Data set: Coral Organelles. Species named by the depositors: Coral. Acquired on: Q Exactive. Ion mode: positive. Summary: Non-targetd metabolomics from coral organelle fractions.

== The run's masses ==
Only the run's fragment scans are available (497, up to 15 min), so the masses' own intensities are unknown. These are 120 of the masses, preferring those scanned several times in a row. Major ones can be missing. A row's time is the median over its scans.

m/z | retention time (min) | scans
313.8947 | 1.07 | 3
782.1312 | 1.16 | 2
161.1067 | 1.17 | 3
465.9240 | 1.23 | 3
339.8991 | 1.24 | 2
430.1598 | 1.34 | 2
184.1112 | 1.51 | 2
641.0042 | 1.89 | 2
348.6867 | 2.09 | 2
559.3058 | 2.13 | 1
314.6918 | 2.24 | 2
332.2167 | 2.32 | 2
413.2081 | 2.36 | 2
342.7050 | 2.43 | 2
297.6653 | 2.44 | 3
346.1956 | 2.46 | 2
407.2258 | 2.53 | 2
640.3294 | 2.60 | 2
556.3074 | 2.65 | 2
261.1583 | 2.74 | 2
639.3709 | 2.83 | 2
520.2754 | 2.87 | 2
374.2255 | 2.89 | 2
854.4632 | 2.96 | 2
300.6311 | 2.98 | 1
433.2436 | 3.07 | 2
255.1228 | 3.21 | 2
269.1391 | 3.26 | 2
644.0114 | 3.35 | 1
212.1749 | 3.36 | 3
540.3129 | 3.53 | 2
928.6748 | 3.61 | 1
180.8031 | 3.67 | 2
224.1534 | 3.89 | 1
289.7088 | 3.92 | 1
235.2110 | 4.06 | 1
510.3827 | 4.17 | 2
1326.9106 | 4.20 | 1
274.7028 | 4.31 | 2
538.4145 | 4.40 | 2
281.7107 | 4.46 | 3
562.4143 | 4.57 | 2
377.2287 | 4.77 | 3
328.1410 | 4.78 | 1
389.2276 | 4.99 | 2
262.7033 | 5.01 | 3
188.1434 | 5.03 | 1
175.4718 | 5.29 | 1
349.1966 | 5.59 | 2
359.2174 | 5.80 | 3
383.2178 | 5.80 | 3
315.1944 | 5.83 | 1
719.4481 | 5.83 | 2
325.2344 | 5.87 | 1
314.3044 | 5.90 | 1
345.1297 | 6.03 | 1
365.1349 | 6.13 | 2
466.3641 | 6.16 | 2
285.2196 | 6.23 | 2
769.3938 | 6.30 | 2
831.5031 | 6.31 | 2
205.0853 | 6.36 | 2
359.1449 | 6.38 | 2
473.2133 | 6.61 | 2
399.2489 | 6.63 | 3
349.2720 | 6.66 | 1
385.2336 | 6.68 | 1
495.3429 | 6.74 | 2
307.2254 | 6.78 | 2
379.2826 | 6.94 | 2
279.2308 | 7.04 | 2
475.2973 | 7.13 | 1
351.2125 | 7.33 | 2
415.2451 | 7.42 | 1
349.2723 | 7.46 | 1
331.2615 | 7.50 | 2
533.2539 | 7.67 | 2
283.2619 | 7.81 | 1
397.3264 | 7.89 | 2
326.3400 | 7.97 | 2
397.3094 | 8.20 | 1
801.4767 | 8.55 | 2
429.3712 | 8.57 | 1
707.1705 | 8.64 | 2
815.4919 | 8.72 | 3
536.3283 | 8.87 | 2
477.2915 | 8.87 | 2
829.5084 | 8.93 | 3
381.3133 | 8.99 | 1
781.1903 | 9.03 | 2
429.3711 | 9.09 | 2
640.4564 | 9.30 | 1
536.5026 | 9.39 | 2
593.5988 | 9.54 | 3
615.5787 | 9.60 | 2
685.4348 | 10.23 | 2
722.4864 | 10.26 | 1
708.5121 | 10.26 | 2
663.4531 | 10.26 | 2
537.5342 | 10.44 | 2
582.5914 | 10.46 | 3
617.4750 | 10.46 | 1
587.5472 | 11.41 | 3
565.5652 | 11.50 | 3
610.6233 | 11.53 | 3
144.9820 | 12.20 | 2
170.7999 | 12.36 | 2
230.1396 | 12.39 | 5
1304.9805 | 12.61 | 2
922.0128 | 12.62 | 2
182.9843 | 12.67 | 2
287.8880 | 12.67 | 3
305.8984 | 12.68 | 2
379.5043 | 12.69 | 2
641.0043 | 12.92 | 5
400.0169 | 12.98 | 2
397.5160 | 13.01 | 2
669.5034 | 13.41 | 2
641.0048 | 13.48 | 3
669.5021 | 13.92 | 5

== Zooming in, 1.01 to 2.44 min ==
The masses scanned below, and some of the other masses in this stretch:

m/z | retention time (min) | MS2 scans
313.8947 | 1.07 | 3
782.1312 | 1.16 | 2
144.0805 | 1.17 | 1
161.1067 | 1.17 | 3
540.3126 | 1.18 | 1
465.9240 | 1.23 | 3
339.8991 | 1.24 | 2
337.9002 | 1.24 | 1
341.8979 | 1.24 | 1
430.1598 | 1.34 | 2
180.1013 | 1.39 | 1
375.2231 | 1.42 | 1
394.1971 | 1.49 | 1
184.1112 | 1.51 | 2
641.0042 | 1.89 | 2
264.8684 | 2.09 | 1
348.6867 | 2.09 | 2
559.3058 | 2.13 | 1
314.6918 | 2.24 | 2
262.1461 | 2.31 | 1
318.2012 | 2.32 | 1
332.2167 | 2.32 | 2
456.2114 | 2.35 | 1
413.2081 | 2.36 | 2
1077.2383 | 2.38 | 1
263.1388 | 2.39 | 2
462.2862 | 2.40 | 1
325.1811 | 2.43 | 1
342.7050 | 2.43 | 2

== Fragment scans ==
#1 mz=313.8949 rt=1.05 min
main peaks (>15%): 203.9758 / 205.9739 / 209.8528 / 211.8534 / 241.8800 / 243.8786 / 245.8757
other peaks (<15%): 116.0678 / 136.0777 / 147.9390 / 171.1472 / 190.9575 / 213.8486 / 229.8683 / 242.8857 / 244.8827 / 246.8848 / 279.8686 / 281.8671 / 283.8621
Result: Reads as inorganic or metal-containing ion.

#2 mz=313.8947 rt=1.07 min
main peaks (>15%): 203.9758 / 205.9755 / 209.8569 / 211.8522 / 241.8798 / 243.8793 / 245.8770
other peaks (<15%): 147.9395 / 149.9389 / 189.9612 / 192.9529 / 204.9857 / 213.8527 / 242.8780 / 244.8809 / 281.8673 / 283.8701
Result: Reads as inorganic or metal-containing ion.

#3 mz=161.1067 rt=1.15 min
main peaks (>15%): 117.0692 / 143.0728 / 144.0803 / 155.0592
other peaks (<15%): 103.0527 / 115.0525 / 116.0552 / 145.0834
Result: Likely Tryptamine, NCCc1c[nH]c2ccccc12 (C10H12N2, [M+H]+).
Chance of each structure for C10H12N2 [M+H]+:
Tryptamine, NCCc1c[nH]c2ccccc12 (83%)
not listed (17%)
Fragment ions:
117.0692 C9H9+ (loss of CH4N2)
143.0728 C10H9N+•
144.0803 C10H10N+ (loss of NH3)

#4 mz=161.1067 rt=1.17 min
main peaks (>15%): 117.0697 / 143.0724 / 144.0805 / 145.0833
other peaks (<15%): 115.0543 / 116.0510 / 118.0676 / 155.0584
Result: Likely Tryptamine, NCCc1c[nH]c2ccccc12 (C10H12N2, [M+H]+).
Chance of each structure for C10H12N2 [M+H]+:
Tryptamine, NCCc1c[nH]c2ccccc12 (82%)
not listed (18%)
Fragment ions:
115.0543 C9H7+ (loss of CH6N2)
117.0697 C9H9+ (loss of CH4N2)
143.0724 C10H9N+•
144.0805 C10H10N+ (loss of NH3)

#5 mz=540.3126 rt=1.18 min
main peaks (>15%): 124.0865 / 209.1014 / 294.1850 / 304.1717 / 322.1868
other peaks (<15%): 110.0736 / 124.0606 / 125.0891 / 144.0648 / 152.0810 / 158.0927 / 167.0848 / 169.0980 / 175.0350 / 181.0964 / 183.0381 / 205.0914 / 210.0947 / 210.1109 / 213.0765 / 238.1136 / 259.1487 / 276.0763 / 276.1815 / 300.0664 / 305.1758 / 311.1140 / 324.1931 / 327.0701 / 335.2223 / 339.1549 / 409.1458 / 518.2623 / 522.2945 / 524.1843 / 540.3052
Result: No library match. No formula scored well. Fragments with one fitting formula: 158.0927 C6H12N3O2+, 124.0865 C6H10N3+.

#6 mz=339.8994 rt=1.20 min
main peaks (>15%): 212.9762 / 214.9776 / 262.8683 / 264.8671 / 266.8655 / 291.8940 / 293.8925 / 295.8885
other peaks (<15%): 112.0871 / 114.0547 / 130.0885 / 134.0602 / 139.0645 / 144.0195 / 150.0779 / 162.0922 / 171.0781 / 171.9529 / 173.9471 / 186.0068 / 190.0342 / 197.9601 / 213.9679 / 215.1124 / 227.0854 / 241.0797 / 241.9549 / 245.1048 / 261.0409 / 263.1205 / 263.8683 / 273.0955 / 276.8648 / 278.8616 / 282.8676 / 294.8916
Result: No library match. No formula scored well. Mass differences fit C2H5NO2 to 264.8671. Fragments with one fitting formula: 112.0871 C5H10N3+.

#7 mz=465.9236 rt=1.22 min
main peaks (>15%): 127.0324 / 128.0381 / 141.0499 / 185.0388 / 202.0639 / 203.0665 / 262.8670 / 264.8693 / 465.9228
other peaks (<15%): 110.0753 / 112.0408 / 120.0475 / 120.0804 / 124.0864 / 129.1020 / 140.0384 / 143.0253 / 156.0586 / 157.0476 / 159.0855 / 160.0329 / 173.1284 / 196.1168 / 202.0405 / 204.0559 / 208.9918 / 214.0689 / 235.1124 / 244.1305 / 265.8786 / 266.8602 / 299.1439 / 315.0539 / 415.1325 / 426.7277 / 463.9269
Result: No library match. No formula scored well. Fragments with one fitting formula: 124.0864 C6H10N3+, 120.0804 C8H10N+.

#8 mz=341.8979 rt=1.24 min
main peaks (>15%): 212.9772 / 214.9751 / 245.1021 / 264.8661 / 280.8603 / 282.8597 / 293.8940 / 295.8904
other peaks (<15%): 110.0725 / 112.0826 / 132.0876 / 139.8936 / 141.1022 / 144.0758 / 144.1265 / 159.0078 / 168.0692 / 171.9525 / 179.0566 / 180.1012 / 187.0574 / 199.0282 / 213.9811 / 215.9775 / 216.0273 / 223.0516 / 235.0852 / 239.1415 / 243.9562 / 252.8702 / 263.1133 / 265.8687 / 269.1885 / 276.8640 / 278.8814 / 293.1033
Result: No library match. No formula scored well. Mass differences fit CH4S to 293.8940. Fragments with one fitting formula: 141.1022 C7H13N2O+.

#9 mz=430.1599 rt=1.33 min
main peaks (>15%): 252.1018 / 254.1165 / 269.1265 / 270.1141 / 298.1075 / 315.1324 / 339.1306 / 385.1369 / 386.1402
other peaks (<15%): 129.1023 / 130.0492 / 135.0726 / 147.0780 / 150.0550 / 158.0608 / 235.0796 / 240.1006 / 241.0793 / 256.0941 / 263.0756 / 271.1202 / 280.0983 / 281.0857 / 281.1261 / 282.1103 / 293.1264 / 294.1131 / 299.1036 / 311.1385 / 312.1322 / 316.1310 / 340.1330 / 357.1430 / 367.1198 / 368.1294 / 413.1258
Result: Likely formula C21H23N3O7 ([M+H]+, ion C21H24N3O7+).

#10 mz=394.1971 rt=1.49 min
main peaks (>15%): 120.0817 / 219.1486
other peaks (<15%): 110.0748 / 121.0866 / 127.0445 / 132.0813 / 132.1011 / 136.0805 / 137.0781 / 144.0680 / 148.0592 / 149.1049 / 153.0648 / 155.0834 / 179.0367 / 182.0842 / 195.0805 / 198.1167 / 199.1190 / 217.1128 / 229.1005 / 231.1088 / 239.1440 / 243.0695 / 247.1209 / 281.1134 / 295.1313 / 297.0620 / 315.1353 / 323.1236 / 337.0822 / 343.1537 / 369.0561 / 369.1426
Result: Likely formula C19H27N3O6 ([M+H]+, ion C19H28N3O6+).
Fragment ions:
120.0817 C8H10N+
132.0813 C9H10N+
132.1011 C6H14NO2+
195.0805 C14H11O+
219.1486 C13H19N2O+ (loss of C6H9NO5)
229.1005 C18H13+
239.1440 C17H19O+ (loss of C2H9N3O5)
281.1134 C13H17N2O5+ (loss of C6H11NO)
315.1353 C17H19N2O4+
323.1236 C15H19N2O6+ (loss of C4H9N)

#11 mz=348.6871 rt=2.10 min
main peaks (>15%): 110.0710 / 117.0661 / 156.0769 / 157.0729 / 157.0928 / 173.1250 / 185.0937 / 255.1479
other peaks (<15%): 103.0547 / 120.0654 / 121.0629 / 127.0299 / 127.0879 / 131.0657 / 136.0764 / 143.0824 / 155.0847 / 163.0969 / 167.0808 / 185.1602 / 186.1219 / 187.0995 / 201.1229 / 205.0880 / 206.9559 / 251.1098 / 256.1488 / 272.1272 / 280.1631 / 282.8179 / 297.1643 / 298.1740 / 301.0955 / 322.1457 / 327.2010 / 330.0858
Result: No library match. No formula scored well. Fragments with one fitting formula: 136.0764 C8H10NO+, 117.0661 C4H9N2O2+, 110.0710 C5H8N3+, 103.0547 C8H7+. Commonly read as 110.0710 (histidine immonium), though other structures fit.

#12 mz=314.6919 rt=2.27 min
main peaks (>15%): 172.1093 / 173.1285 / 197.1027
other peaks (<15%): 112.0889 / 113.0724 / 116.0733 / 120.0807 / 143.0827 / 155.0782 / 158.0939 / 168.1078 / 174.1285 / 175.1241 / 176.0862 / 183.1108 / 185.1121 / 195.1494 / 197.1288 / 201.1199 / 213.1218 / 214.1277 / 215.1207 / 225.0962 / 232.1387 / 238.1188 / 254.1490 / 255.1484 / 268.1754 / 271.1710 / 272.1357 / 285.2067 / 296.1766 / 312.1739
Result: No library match. No formula scored well.

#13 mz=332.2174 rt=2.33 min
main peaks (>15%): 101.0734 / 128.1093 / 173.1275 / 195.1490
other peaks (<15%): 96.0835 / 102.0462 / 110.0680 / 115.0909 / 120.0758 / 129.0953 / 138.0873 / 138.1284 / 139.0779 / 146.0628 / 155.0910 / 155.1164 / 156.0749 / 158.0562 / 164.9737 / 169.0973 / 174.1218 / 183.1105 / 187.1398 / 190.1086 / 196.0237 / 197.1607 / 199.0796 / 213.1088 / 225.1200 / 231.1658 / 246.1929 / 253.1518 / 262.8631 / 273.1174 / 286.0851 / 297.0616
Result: Ion formula probably C15H30N3O5+. A better scan would help confirm this.

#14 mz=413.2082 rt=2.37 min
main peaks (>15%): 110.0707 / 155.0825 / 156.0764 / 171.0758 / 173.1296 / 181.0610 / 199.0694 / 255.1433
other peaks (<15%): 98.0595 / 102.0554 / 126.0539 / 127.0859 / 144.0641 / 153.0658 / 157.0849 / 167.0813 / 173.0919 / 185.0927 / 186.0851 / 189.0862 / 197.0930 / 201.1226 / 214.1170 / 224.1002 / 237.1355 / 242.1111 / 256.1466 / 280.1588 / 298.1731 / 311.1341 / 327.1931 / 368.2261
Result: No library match. No formula scored well. Fragments with one fitting formula: 156.0764 C6H10N3O2+, 102.0554 C4H8NO2+.

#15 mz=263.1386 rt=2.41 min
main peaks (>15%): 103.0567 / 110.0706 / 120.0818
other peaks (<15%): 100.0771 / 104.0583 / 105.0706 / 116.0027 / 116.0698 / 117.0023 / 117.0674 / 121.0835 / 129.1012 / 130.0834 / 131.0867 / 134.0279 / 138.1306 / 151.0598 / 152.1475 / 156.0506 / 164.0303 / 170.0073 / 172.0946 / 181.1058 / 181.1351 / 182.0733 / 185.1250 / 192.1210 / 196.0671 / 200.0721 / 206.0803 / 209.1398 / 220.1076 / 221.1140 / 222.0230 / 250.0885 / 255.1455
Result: Ion formula probably C14H19N2O3+.
Fragment ions:
105.0706 C8H9+ (loss of C6H10N2O3)
116.0698 C5H10NO2+ (loss of C9H9NO)
120.0818 C8H10N+ (loss of C6H9NO3)

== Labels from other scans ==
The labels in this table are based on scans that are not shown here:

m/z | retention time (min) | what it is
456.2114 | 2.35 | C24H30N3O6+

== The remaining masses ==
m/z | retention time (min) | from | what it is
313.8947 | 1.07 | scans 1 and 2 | probably an inorganic or metal-containing ion
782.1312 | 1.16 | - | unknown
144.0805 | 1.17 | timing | probably [M+H-NH3]+ of the molecule that gives 161.1067 (likely Tryptamine)
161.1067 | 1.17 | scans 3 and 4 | likely Tryptamine, C10H12N2 [M+H]+
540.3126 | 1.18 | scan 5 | unknown
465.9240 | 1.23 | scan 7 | unknown
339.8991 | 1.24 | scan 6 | unknown
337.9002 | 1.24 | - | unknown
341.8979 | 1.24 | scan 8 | unknown
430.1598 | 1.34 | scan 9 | probably C21H23N3O7 [M+H]+
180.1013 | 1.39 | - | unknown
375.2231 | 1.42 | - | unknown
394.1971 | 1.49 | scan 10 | probably C19H27N3O6 [M+H]+
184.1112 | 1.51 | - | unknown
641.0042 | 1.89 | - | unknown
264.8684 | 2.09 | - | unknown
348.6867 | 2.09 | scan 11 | unknown
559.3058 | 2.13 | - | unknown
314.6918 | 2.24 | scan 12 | unknown
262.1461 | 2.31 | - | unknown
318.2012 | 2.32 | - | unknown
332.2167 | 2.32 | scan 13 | tentatively C15H30N3O5+
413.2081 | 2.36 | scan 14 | unknown
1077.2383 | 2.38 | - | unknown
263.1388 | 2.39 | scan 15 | tentatively C14H19N2O3+
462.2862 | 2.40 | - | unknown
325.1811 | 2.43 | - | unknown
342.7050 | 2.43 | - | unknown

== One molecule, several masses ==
- At 1.17 min, 2 masses probably come from one molecule, likely Tryptamine (C10H12N2): 161.1067 [M+H]+ and 144.0805 [M+H-NH3]+.